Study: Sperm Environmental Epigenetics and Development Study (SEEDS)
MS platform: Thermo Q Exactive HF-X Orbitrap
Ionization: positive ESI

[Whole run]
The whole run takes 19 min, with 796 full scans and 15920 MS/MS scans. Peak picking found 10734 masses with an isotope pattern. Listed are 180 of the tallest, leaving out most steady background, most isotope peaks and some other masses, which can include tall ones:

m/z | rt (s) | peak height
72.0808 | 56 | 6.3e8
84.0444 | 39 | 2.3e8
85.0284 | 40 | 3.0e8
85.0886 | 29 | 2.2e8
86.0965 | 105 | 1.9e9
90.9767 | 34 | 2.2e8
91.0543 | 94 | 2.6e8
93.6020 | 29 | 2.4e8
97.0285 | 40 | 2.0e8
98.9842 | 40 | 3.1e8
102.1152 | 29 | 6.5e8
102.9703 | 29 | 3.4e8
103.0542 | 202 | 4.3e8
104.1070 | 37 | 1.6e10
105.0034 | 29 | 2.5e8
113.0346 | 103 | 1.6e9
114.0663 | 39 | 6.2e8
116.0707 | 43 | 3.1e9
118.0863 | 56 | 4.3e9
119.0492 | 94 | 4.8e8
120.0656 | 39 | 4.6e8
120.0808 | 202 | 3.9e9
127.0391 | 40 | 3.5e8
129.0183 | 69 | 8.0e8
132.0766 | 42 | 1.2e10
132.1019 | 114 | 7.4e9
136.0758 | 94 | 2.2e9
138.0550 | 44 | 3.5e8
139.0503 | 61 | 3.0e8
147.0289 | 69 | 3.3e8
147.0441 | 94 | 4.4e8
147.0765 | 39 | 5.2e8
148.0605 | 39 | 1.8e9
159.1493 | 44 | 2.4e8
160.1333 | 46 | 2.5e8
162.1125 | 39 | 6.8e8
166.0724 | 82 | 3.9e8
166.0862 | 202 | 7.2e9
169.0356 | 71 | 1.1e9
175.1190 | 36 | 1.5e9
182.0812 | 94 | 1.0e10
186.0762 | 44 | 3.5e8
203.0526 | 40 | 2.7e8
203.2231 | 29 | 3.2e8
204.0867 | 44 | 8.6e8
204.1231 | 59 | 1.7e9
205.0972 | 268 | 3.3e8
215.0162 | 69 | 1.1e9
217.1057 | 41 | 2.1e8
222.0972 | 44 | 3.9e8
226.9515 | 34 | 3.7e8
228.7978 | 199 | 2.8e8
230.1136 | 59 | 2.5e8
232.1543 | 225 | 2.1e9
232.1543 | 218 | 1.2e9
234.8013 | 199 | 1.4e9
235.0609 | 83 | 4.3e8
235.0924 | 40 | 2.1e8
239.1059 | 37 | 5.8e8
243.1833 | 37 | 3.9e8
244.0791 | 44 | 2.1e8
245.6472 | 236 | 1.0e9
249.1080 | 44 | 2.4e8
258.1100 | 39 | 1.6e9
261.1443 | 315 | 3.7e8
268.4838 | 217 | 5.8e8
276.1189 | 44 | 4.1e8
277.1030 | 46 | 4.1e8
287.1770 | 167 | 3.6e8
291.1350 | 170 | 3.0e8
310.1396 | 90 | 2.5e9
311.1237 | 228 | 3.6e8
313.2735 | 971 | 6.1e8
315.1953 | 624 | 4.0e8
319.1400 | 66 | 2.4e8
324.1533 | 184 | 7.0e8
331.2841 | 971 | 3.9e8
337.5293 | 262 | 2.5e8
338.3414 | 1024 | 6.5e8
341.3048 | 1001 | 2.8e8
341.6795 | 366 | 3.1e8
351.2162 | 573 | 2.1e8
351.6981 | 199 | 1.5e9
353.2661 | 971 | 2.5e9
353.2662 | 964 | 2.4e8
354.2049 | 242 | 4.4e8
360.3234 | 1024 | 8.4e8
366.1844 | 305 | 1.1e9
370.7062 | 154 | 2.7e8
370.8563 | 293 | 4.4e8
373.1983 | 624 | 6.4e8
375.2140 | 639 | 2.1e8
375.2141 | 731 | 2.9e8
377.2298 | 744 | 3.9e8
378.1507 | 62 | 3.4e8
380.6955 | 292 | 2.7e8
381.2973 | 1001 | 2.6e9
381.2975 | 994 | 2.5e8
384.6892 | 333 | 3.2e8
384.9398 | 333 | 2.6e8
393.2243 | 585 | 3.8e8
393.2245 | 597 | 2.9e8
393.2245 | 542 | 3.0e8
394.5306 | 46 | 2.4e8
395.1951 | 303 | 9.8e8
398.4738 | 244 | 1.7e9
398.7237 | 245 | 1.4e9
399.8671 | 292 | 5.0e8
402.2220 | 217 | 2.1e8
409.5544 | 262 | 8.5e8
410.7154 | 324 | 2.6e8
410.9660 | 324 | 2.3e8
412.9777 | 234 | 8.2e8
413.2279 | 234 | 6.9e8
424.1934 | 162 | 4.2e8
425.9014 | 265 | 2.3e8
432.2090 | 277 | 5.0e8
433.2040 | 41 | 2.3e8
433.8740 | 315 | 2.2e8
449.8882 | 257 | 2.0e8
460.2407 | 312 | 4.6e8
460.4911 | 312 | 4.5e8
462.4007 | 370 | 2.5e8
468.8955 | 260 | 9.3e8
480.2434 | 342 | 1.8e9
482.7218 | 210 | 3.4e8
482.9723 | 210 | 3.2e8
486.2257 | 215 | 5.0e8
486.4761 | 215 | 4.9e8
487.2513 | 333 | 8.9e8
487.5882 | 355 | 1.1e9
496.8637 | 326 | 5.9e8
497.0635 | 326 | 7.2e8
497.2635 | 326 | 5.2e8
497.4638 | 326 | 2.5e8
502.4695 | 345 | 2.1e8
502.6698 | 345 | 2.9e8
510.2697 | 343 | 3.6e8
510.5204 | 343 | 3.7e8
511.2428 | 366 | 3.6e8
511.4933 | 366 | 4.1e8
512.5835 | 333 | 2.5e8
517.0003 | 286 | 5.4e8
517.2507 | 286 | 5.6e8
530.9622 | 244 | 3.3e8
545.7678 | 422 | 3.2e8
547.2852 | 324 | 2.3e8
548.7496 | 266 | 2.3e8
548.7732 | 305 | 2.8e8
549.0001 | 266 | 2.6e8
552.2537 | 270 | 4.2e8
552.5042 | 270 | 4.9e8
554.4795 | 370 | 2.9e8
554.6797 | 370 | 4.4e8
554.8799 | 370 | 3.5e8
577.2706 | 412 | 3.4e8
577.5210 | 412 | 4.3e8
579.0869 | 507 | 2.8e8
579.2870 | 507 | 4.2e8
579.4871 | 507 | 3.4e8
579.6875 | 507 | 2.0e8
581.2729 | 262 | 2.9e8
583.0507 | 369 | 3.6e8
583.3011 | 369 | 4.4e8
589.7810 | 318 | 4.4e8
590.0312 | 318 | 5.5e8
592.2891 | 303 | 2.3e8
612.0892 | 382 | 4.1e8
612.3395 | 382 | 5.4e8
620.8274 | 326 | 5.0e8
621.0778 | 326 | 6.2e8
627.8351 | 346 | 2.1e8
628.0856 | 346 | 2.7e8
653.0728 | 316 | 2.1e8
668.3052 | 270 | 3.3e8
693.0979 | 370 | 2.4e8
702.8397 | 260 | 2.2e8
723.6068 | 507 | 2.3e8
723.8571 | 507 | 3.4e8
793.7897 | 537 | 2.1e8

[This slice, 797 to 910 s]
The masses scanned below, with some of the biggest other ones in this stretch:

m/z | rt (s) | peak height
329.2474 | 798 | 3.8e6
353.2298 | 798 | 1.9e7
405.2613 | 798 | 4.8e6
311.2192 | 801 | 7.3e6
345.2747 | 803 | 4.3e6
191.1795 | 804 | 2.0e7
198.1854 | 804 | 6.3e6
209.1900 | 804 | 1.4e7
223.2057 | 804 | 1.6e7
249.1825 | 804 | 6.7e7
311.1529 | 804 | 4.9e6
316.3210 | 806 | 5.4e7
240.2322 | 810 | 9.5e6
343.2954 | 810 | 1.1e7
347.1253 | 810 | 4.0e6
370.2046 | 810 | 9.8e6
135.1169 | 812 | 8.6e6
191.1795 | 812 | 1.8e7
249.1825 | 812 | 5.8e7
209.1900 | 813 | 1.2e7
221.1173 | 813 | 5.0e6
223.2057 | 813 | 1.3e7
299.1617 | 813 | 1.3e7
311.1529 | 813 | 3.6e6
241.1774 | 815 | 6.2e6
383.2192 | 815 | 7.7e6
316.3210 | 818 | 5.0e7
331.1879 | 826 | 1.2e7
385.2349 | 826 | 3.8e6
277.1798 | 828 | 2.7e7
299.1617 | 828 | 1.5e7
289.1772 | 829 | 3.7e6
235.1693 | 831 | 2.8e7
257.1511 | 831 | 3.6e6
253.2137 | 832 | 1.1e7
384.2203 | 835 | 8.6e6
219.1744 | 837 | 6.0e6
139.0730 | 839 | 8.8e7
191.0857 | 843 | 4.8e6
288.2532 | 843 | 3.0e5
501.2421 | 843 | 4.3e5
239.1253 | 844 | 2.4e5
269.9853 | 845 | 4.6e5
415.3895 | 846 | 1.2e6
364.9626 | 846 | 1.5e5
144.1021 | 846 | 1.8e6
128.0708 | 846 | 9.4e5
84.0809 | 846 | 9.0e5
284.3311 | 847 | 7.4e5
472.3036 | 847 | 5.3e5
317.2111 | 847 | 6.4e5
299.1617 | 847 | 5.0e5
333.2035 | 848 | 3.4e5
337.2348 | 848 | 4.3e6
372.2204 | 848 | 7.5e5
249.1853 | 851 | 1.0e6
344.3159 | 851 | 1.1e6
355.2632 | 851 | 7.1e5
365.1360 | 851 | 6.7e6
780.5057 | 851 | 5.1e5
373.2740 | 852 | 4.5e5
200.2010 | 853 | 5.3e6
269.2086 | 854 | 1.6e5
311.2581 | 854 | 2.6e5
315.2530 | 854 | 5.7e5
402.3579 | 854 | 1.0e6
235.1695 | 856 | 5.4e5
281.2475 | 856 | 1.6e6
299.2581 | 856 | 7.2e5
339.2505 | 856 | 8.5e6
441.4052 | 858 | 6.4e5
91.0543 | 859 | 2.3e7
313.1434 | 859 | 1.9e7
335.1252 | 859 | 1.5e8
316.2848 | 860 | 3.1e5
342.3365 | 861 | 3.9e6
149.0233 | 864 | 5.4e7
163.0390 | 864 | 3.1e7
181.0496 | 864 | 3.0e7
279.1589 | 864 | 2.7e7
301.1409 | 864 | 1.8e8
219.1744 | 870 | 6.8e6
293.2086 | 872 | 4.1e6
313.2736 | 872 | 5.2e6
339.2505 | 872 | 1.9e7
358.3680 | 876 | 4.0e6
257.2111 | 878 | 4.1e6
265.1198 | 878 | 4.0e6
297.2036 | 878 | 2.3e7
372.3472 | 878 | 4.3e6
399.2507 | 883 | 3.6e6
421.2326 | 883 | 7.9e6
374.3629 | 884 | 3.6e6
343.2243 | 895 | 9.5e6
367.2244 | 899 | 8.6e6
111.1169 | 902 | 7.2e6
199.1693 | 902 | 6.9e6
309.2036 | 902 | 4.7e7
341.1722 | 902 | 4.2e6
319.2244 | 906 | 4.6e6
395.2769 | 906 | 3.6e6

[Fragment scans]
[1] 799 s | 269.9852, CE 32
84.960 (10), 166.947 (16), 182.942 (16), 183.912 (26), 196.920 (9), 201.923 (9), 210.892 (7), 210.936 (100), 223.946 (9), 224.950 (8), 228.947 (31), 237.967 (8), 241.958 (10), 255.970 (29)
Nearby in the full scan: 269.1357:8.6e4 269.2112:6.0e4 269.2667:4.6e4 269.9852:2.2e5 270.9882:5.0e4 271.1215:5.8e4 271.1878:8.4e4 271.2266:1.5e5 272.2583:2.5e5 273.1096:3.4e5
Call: Likely inorganic or metal-containing ion. (p = 0.80)

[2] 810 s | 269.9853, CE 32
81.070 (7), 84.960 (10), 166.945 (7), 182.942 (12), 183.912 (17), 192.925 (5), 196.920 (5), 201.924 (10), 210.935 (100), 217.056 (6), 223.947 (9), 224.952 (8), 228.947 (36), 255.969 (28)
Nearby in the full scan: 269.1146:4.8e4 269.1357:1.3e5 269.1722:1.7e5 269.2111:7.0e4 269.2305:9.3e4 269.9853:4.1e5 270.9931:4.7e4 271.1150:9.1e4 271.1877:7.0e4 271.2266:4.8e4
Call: Likely inorganic or metal-containing ion. (p = 0.80)

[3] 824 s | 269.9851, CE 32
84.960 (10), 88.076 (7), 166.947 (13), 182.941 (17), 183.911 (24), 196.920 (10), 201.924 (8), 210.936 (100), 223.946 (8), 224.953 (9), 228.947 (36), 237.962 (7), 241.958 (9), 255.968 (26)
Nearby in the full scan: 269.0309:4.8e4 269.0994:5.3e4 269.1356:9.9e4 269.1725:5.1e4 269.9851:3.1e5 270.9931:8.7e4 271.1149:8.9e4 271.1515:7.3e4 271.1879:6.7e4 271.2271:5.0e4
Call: Likely inorganic or metal-containing ion. (p = 0.80)

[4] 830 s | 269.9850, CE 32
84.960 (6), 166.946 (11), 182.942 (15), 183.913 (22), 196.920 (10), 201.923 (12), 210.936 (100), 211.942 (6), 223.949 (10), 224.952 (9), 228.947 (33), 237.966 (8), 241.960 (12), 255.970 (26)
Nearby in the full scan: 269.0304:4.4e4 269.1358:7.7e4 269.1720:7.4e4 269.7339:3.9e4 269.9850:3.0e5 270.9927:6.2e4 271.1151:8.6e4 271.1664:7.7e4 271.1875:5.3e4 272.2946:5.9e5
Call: Likely inorganic or metal-containing ion. (p = 0.80)

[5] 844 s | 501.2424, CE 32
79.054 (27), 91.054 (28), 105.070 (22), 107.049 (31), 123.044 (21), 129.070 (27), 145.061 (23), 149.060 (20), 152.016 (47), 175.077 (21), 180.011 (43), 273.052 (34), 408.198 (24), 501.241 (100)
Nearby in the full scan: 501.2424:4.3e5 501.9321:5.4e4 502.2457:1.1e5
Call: Fragments with one fitting formula: 145.061 C5H9N2O3+, 129.070 C10H9+, 107.049 C7H7O+, 105.070 C8H9+, 91.054 C7H7+, 79.054 C6H7+. Often a marker: 91.054 (benzyl or tropylium); isomers are possible.

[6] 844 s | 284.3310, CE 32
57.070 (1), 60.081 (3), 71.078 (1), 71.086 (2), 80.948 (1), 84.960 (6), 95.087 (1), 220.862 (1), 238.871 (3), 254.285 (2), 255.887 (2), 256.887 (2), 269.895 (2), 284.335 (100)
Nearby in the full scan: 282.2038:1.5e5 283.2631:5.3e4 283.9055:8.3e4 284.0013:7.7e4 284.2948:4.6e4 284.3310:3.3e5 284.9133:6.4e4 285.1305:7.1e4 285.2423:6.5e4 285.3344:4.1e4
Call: Fragments with one fitting formula: 71.086 C5H11+, 60.081 C3H10N+, 57.070 C4H9+.

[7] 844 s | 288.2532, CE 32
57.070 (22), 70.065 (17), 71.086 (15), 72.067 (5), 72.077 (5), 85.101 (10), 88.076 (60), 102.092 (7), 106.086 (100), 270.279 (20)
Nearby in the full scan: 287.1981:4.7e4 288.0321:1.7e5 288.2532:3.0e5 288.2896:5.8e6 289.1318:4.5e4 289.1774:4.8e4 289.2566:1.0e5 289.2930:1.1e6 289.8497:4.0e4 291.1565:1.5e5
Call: Tentative: Lauryl diethanolamide (C16H33NO3, [M+H]+), CCCCCCCCCCCC(=O)N(CCO)CCO, or a close isomer. The spectrum does not place double bonds or branches.
Fragment ions:
  57.070 C4H9+
  70.065 C4H8N+
  71.086 C5H11+
  88.076 C4H10NO+
  106.086 C4H12NO2+

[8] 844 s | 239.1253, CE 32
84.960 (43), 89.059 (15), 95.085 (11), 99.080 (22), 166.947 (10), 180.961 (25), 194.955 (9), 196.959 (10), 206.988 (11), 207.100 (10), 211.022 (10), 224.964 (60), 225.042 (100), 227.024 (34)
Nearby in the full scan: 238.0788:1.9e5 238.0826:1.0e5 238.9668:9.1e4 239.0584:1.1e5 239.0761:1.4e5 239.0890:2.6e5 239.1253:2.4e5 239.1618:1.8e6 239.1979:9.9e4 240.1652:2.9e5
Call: Likely metal adduct ion. (p = 0.93) The spectrum may be mixed.

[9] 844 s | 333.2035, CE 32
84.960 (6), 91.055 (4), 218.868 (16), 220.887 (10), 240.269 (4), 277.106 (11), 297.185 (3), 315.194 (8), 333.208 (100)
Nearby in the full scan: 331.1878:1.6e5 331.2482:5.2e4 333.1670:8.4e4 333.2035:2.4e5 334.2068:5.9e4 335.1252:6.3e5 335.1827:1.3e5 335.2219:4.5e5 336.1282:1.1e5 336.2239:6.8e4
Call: Mass differences fit H2O to 315.194. Fragments with one fitting formula: 91.055 C7H7+. Often a marker: 91.055 (benzyl or tropylium); isomers are possible.

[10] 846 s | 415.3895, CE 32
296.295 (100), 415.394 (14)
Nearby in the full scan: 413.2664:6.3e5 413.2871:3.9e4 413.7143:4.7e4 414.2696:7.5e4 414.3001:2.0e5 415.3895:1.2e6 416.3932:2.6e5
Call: Composition C24H51N2O3+; not identified further. (p = 0.98). Class: Fatty Acyls.
Fragment ions:
  296.295 C19H38NO+
  415.394 C24H51N2O3+ (precursor)

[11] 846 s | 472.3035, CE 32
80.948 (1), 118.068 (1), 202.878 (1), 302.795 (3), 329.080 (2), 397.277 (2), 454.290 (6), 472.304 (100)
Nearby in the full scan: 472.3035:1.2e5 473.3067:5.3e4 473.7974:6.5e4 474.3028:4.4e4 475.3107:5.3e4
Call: Composition C26H43NNaO5+; not identified further. A better scan would help confirm this.

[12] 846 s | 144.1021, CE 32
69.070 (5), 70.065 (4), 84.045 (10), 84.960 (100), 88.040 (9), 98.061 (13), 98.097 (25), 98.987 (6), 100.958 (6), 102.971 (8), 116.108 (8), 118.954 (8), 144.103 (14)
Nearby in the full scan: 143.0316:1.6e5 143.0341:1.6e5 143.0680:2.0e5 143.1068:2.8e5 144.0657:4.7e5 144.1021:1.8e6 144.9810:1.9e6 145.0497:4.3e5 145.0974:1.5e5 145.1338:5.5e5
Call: Composition C7H14NO2+; not identified further. Much of the strong signal is not assigned to this ion.

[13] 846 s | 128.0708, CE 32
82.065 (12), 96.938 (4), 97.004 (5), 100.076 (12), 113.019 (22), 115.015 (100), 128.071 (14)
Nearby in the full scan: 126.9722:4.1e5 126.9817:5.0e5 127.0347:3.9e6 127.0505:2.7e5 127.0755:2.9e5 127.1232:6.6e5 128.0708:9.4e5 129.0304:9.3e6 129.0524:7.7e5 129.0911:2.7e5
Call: Composition C6H10NO2+; not identified further. A better scan would help confirm this. Much of the strong signal is not assigned to this ion. The spectrum may be mixed.

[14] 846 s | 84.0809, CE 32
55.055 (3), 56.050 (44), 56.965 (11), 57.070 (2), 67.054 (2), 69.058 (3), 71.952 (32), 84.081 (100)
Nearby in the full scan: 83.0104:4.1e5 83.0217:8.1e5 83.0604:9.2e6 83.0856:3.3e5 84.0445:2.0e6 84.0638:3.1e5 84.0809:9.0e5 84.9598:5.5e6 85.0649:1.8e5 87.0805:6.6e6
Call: Composition C5H10N+; not identified further. (p = 1.00).
Fragment ions:
  55.055 C4H7+ loss of CH3N
  56.050 C3H6N+ loss of C2H4
  57.070 C4H9+ loss of HCN
  67.054 C5H7+ loss of NH3
  84.081 C5H10N+ (precursor)
Candidates, with the chance of each:
  Prolinol, OCC1CCCN1 as [M+H-H2O]+, p=0.18
  piperidin-3-ol, OC1CCCNC1 as [M+H-H2O]+, p=0.10
  Tetrahydropyridine, C1=CNCCC1 as [M+H]+, p=0.05
  not listed, p=0.67

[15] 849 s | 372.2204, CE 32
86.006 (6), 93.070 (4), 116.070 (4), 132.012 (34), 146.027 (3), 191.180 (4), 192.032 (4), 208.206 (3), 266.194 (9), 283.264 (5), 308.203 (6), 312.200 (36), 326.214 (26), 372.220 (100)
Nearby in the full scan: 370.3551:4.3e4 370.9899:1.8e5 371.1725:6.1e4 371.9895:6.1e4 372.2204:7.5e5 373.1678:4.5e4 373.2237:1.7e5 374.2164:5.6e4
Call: Ion formula probably C19H34NO4S+. (p = 0.70).
Fragment ions:
  86.006 C3H4NS+
  93.070 C7H9+
  116.070 C5H10NO2+
  132.012 C4H6NO2S+
  146.027 C5H8NO2S+
  191.180 C14H23+
  192.032 C6H10NO4S+
  208.206 C14H26N+
  266.194 C16H28NS+
  312.200 C17H30NO2S+ loss of C2H4O2
  326.214 C18H32NO2S+ loss of CH2O2
  372.220 C19H34NO4S+ (precursor)

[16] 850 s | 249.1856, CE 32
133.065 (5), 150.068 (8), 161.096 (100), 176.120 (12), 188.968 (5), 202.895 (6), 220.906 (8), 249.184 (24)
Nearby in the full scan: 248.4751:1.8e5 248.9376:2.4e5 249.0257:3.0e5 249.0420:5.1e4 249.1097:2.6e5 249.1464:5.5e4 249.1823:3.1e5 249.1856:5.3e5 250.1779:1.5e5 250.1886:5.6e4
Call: Composition C16H25O2+; not identified further. (p = 0.96).
Fragment ions:
  133.065 C9H9O+
  161.096 C11H13O+ loss of C5H12O
  176.120 C12H16O+•
  249.184 C16H25O2+ (precursor)

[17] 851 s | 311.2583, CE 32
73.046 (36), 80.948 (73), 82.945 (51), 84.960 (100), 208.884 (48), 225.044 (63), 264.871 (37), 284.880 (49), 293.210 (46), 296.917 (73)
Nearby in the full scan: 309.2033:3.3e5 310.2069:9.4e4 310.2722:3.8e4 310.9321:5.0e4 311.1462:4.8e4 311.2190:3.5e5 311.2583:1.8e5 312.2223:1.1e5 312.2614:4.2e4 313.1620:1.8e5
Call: Composition C19H35O3+; not identified further. A better scan would help confirm this. The spectrum may be mixed.

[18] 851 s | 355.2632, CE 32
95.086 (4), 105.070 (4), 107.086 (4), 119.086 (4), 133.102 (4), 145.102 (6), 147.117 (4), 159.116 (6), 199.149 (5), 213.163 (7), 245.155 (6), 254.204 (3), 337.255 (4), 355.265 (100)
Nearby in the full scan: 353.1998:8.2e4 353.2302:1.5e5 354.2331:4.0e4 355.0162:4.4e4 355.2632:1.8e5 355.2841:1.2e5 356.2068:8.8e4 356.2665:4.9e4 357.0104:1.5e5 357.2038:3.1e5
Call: Composition C24H35O2+; not identified further. (p = 1.00). Class: Steroids and steroid derivatives.
Fragment ions:
  95.086 C7H11+
  105.070 C8H9+
  107.086 C8H11+
  119.086 C9H11+
  133.102 C10H13+
  145.102 C11H13+
  147.117 C11H15+
  159.116 C12H15+
  199.149 C15H19+
  213.163 C16H21+
  254.204 C19H26+•
  355.265 C24H35O2+ (precursor)

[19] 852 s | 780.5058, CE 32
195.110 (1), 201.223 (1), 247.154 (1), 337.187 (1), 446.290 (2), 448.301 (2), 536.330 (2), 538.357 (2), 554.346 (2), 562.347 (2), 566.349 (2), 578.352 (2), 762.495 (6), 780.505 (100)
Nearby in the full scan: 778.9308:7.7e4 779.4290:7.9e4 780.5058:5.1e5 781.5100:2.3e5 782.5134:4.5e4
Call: Mass differences fit H2O to 762.495.

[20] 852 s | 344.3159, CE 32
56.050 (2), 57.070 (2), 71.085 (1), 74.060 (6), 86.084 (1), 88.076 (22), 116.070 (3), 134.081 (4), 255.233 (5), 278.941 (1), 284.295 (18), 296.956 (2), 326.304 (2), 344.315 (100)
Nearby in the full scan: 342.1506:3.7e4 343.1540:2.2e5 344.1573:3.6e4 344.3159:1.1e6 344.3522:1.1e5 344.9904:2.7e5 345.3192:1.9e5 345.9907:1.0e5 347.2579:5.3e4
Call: Likely formula C20H41NO3 ([M+H]+, ion C20H42NO3+). (p = 0.90).
Fragment ions:
  56.050 C3H6N+
  57.070 C4H9+
  71.085 C5H11+
  74.060 C3H8NO+
  88.076 C4H10NO+
  116.070 C5H10NO2+
  134.081 C5H12NO3+
  284.295 C18H38NO+ loss of C2H4O2
  344.315 C20H42NO3+ (precursor)

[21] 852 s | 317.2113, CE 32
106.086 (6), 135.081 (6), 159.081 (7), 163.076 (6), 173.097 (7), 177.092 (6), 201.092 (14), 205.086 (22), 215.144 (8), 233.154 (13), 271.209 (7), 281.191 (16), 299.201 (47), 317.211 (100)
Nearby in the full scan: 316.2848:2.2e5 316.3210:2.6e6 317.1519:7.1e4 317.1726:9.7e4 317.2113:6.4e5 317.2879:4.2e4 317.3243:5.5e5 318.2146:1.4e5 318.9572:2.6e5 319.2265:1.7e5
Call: Composition C20H29O3+; not identified further. (p = 1.00).
Fragment ions:
  135.081 C9H11O+
  159.081 C11H11O+
  163.076 C10H11O2+
  173.097 C12H13O+
  177.092 C11H13O2+
  201.092 C13H13O2+
  205.086 C12H13O3+
  233.154 C15H21O2+ loss of C5H8O
  281.191 C20H25O+ loss of 2 H2O
  299.201 C20H27O2+ loss of H2O
  317.211 C20H29O3+ (precursor)

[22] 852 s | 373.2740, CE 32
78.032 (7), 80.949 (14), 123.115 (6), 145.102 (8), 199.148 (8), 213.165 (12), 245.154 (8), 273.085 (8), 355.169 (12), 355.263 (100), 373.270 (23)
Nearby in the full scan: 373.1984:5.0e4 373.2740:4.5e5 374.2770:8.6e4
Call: Composition C24H37O3+; not identified further. (p = 1.00).
Fragment ions:
  145.102 C11H13+
  199.148 C15H19+
  213.165 C16H21+
  245.154 C16H21O2+
  355.263 C24H35O2+ loss of H2O
  373.270 C24H37O3+ (precursor)
Candidates for C24H40O5 [M+H-2H2O]+, with the chance of each:
  cholic acid, CC(CCC(=O)O)C1CCC2C3C(O)CC4CC(O)CCC4(C)C3CC(O)C12C, p=0.21
  not listed, p=0.79

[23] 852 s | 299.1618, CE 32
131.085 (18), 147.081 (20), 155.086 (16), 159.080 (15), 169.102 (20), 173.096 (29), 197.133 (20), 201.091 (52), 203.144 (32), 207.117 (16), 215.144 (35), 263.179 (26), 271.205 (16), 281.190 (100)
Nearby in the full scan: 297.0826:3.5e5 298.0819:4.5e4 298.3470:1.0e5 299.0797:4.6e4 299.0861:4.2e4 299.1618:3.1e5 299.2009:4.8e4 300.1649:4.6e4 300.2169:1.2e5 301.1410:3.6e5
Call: Ion formula probably C12H28O6P+. This spectrum alone may not be enough to confirm it.

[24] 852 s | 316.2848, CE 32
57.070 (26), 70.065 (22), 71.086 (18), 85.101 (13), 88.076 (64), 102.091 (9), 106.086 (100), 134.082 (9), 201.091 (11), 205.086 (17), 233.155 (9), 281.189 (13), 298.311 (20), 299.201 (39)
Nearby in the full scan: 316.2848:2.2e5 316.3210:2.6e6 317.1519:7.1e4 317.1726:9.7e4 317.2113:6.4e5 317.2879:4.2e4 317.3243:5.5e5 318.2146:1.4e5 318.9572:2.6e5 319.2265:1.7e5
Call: Composition C18H38NO3+; not identified further. (p = 1.00).
Fragment ions:
  57.070 C4H9+
  70.065 C4H8N+
  71.086 C5H11+
  85.101 C6H13+
  88.076 C4H10NO+
  102.091 C5H12NO+
  106.086 C4H12NO2+
  134.082 C5H12NO3+
Candidates for C18H37NO3 [M+H]+, with the chance of each:
  N,N-bis(2-hydroxyethyl)tetradecanamide, CCCCCCCCCCCCCC(=O)N(CCO)CCO, p=0.24
  not listed, p=0.76

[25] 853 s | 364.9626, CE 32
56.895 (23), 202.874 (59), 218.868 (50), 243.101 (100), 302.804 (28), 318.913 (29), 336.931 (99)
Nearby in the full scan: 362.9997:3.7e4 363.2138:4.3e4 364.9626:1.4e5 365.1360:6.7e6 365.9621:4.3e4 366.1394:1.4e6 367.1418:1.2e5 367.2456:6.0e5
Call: Likely inorganic or metal-containing ion. (p = 0.80) The spectrum may be mixed.

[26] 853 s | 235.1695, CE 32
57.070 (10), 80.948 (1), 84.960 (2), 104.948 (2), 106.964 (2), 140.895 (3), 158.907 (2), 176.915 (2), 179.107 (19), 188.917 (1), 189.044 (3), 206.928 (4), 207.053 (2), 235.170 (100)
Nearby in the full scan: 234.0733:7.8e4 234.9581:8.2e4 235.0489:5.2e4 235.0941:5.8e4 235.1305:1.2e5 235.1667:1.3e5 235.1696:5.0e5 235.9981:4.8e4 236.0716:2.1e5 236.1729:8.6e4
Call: Composition C15H23O2+; not identified further. (p = 0.94).
Fragment ions:
  57.070 C4H9+
  179.107 C11H15O2+ loss of C4H8
  235.170 C15H23O2+ (precursor)
Candidates for C15H22O2 [M+H]+, with the chance of each:
  3,5-Ditert-butyl-4-hydroxybenzaldehyde, CC(C)(C)c1cc(C=O)cc(C(C)(C)C)c1O, p=0.13
  3,5-Di-tert-butylsalicylaldehyde, CC(C)(C)c1cc(C=O)c(O)c(C(C)(C)C)c1, p=0.06
  butan-2-yl 4-tert-butylbenzoate, CCC(C)OC(=O)c1ccc(C(C)(C)C)cc1, p=0.04
  not listed, p=0.77

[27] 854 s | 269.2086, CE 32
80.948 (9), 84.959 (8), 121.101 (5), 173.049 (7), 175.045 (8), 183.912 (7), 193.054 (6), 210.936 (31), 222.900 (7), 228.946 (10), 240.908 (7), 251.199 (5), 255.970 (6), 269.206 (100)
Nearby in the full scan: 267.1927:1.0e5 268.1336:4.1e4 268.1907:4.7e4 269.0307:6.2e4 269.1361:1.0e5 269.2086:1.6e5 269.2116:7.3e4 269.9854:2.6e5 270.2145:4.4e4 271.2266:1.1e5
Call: Not annotated. The spectrum may be mixed.

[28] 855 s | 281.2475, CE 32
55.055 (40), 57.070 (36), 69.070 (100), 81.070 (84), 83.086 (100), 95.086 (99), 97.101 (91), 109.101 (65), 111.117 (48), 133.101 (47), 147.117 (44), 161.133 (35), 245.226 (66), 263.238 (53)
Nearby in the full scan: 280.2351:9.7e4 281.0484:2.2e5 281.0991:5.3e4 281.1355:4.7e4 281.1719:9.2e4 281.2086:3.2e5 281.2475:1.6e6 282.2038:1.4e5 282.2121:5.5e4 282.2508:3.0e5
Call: Composition C18H33O2+; not identified further. (p = 1.00).
Fragment ions:
  55.055 C4H7+
  57.070 C4H9+
  69.070 C5H9+
  81.070 C6H9+
  83.086 C6H11+
  95.086 C7H11+
  97.101 C7H13+
  109.101 C8H13+
  111.117 C8H15+
  133.101 C10H13+
  147.117 C11H15+
  245.226 C18H29+ loss of 2 H2O

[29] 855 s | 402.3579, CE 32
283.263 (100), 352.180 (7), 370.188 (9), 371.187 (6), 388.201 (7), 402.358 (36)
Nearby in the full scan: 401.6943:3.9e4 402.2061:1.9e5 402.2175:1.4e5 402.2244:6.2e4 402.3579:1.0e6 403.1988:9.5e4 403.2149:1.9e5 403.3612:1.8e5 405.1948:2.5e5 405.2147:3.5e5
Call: Composition C23H48NO4+; not identified further. (p = 0.97).
Fragment ions:
  283.263 C18H35O2+
  402.358 C23H48NO4+ (precursor)
Candidates, with the chance of each:
  2-hexadecanoyloxyethyl-bis(2-hydroxyethyl)-methylazanium, CCCCCCCCCCCCCCCC(=O)OCC[N+](C)(CCO)CCO as [M]+, p=0.45
  2-(2-prop-2-enoxyethoxy)ethyl hexadecanoate, C=CCOCCOCCOC(=O)CCCCCCCCCCCCCCC as [M+NH4]+, p=0.05
  2-[2-[2-(methylamino)ethoxy]ethoxy]ethyl hexadecanoate, CCCCCCCCCCCCCCCC(=O)OCCOCCOCCNC as [M+H]+, p=0.05
  not listed, p=0.45

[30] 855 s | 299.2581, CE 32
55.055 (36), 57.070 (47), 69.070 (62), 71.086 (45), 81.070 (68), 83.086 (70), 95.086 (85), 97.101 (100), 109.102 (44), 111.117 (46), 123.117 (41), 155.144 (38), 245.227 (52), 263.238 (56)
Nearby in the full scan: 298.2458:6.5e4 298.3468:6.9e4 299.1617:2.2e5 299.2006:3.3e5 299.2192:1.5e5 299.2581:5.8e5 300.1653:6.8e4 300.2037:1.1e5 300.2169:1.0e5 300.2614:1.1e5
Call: Composition C18H35O3+; not identified further. (p = 1.00).
Fragment ions:
  55.055 C4H7+
  57.070 C4H9+
  69.070 C5H9+
  71.086 C5H11+
  81.070 C6H9+
  83.086 C6H11+
  95.086 C7H11+
  97.101 C7H13+
  109.102 C8H13+
  111.117 C8H15+
  123.117 C9H15+
  155.144 C10H19O+
  245.227 C18H29+ loss of 3 H2O
  263.238 C18H31O+ loss of 2 H2O

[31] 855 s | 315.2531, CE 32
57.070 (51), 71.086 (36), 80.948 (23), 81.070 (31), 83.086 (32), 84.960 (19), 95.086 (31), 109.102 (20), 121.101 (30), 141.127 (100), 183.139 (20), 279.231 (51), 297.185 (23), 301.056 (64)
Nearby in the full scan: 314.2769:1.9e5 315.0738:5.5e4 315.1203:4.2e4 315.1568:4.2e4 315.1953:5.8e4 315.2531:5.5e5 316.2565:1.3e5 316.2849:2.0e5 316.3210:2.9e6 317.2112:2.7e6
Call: Likely formula C18H34O4 ([M+H]+, ion C18H35O4+). (p = 0.91).
Fragment ions:
  57.070 C4H9+
  71.086 C5H11+
  81.070 C6H9+
  83.086 C6H11+
  95.086 C7H11+
  109.102 C8H13+
  121.101 C9H13+
  141.127 C9H17O+
  183.139 C11H19O2+
Candidates for C18H34O4 [M+H]+, with the chance of each:
  8-hydroxy-8-(3-octyloxiran-2-yl)octanoic acid, CCCCCCCCC1OC1C(O)CCCCCCC(=O)O, p=0.24
  not listed, p=0.76

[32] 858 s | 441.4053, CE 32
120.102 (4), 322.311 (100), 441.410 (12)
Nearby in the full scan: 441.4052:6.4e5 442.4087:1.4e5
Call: [M]+ of C26H53N2O3; probably CCCCCCCCC=CCCCCCCCC(=O)NCCC[N+](C)(C)CC(O)CO or a near isomer. (p = 0.72). Class: Fatty Acyls.
Fragment ions:
  120.102 C5H14NO2+
  322.311 C21H40NO+
  441.410 C26H53N2O3+ (precursor)

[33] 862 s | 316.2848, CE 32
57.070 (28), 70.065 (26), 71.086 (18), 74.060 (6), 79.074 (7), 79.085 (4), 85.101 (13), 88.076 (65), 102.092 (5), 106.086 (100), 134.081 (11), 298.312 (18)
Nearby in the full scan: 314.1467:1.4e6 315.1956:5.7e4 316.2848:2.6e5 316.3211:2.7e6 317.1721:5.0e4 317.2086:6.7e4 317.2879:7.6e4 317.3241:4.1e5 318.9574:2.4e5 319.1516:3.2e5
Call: Composition C18H38NO3+; not identified further. (p = 1.00).
Fragment ions:
  57.070 C4H9+
  70.065 C4H8N+
  71.086 C5H11+
  74.060 C3H8NO+
  85.101 C6H13+
  88.076 C4H10NO+
  102.092 C5H12NO+
  106.086 C4H12NO2+
  134.081 C5H12NO3+
Candidates for C18H37NO3 [M+H]+, with the chance of each:
  N,N-bis(2-hydroxyethyl)tetradecanamide, CCCCCCCCCCCCCC(=O)N(CCO)CCO, p=0.25
  not listed, p=0.75

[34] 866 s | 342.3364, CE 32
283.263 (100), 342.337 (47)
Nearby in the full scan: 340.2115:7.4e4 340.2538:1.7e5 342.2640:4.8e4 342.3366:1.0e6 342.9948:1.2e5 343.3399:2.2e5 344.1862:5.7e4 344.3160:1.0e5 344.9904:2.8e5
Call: Likely formula C21H44NO2 ([M]+, ion C21H44NO2+). (p = 0.97).
Fragment ions:
  283.263 C18H35O2+ loss of C3H9N
  342.337 C21H44NO2+ (precursor)
Candidates for C21H44NO2 [M]+, with the chance of each:
  hexadecanoylcholine, CCCCCCCCCCCCCCCC(=O)OCC[N+](C)(C)C, p=0.51
  not listed, p=0.49

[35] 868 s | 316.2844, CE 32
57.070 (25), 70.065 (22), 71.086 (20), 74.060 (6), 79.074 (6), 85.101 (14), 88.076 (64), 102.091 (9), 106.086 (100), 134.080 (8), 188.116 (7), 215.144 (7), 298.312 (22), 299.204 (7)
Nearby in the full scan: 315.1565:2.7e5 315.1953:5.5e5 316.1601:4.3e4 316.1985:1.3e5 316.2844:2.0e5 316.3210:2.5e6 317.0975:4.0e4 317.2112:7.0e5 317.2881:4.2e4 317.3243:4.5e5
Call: Composition C18H38NO3+; not identified further. (p = 1.00).
Fragment ions:
  57.070 C4H9+
  70.065 C4H8N+
  71.086 C5H11+
  74.060 C3H8NO+
  85.101 C6H13+
  88.076 C4H10NO+
  102.091 C5H12NO+
  106.086 C4H12NO2+
  134.080 C5H12NO3+
Candidates for C18H37NO3 [M+H]+, with the chance of each:
  N,N-bis(2-hydroxyethyl)tetradecanamide, CCCCCCCCCCCCCC(=O)N(CCO)CCO, p=0.25
  not listed, p=0.75

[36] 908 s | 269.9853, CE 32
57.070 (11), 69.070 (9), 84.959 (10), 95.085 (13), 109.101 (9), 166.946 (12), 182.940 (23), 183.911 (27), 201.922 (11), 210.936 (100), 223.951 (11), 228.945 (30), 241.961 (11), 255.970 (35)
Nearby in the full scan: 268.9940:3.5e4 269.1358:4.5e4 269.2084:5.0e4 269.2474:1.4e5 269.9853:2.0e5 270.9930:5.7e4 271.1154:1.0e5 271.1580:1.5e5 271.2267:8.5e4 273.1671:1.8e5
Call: Likely inorganic or metal-containing ion. (p = 0.80)

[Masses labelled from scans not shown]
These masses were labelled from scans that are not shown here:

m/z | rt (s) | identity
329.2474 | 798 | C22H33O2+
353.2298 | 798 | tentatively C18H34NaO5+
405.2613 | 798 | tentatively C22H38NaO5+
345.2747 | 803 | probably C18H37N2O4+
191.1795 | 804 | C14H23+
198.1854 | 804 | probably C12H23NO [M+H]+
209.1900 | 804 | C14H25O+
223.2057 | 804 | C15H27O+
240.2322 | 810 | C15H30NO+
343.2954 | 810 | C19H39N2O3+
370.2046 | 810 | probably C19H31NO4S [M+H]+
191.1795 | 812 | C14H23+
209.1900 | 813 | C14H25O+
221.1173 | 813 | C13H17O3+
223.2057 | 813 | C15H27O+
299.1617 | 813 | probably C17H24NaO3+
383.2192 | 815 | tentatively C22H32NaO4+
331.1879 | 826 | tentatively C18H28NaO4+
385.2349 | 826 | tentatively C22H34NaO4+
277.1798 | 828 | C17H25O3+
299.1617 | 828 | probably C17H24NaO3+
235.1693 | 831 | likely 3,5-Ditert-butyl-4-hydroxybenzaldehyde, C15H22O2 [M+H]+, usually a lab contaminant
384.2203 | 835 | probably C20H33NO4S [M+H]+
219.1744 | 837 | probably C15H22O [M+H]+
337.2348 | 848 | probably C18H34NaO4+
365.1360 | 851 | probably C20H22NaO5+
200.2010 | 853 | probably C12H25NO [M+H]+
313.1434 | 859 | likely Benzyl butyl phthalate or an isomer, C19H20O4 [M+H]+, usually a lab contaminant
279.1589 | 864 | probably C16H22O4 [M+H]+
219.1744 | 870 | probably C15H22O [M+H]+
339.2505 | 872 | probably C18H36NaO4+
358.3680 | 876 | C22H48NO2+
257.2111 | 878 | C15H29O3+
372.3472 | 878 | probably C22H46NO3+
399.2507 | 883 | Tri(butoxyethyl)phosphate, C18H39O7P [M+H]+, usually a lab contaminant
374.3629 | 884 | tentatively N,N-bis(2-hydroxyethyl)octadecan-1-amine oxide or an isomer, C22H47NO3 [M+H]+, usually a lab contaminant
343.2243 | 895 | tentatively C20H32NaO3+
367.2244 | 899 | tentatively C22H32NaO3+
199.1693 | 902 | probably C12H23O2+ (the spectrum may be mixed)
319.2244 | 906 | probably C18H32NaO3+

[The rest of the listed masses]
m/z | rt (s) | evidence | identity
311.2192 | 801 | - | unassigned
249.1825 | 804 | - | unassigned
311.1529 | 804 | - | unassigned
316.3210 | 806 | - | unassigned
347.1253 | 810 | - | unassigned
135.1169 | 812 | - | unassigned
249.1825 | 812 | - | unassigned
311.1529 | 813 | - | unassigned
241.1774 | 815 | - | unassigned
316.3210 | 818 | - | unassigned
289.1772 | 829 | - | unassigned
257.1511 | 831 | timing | probably [M+Na]+ of the molecule that gives 235.1693 (likely 3,5-Ditert-butyl-4-hydroxybenzaldehyde), usually a lab contaminant
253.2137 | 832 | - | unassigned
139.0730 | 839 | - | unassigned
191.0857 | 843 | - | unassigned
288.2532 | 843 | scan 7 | tentatively Lauryl diethanolamide or an isomer, C16H33NO3 [M+H]+, usually a lab contaminant
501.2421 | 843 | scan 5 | unassigned
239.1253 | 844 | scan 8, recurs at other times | probably a metal adduct ion (perhaps background, or a peak's tail)
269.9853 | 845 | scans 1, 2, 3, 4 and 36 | probably an inorganic or metal-containing ion
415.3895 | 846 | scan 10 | C24H51N2O3+
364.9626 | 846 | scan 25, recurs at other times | probably an inorganic or metal-containing ion (perhaps background, or a peak's tail)
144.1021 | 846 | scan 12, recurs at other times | probably C7H14NO2+ (the spectrum may be mixed) (perhaps background, or a peak's tail)
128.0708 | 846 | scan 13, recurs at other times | probably C6H10NO2+ (the spectrum may be mixed) (perhaps background, or a peak's tail)
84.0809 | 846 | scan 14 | C5H10N+
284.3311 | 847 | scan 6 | unassigned
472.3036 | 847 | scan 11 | probably C26H43NNaO5+
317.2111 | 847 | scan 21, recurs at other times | C20H29O3+ (perhaps background, or a peak's tail)
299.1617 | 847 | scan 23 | tentatively C12H28O6P+
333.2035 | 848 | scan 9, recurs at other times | unassigned (perhaps background, or a peak's tail)
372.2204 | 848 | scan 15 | tentatively C19H34NO4S+
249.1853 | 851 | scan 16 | C16H25O2+
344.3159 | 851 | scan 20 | probably C20H41NO3 [M+H]+
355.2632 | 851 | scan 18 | C24H35O2+
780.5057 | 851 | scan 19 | unassigned
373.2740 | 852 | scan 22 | C24H37O3+
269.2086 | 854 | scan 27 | unassigned
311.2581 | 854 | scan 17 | probably C19H35O3+ (the spectrum may be mixed)
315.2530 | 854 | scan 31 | probably C18H34O4 [M+H]+
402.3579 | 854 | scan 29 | C23H48NO4+
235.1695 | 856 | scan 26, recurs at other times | C15H23O2+ (perhaps background, or a peak's tail)
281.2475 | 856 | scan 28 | C18H33O2+
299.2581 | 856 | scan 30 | C18H35O3+
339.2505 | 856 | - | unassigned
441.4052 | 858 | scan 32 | likely CCCCCCCCC=CCCCCCCCC(=O)NCCC[N+](C)(C)CC(O)CO or an isomer, C26H53N2O3 [M]+
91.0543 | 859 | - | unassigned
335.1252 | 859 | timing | probably [M+Na]+ of the molecule that gives 313.1434 (likely Benzyl butyl phthalate or an isomer), usually a lab contaminant
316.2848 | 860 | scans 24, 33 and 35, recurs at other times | C18H38NO3+ (perhaps background, or a peak's tail)
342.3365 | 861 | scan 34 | probably C21H44NO2 [M]+
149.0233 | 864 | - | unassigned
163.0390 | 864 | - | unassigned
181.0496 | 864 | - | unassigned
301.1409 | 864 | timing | probably [M+Na]+ of the molecule that gives 279.1589 (C16H22O4)
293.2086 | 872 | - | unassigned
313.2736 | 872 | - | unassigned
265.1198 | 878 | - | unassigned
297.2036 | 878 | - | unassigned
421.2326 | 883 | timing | probably [M+Na]+ of the molecule that gives 399.2507 (Tri(butoxyethyl)phosphate), usually a lab contaminant
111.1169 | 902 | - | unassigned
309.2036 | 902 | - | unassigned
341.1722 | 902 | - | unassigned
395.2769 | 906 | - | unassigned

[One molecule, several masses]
- At 831 s, 2 masses probably come from one molecule, likely 3,5-Ditert-butyl-4-hydroxybenzaldehyde (C15H22O2), usually a lab contaminant: 235.1693 [M+H]+ and 257.1511 [M+Na]+.
- At 859 s, 2 masses probably come from one molecule, likely Benzyl butyl phthalate or an isomer (C19H20O4), usually a lab contaminant: 313.1434 [M+H]+ and 335.1252 [M+Na]+.
- At 864 s, 2 masses probably come from one molecule, C16H22O4: 279.1589 [M+H]+ and 301.1409 [M+Na]+.
- At 883 s, 2 masses probably come from one molecule, Tri(butoxyethyl)phosphate (C18H39O7P), usually a lab contaminant: 399.2507 [M+H]+ and 421.2326 [M+Na]+.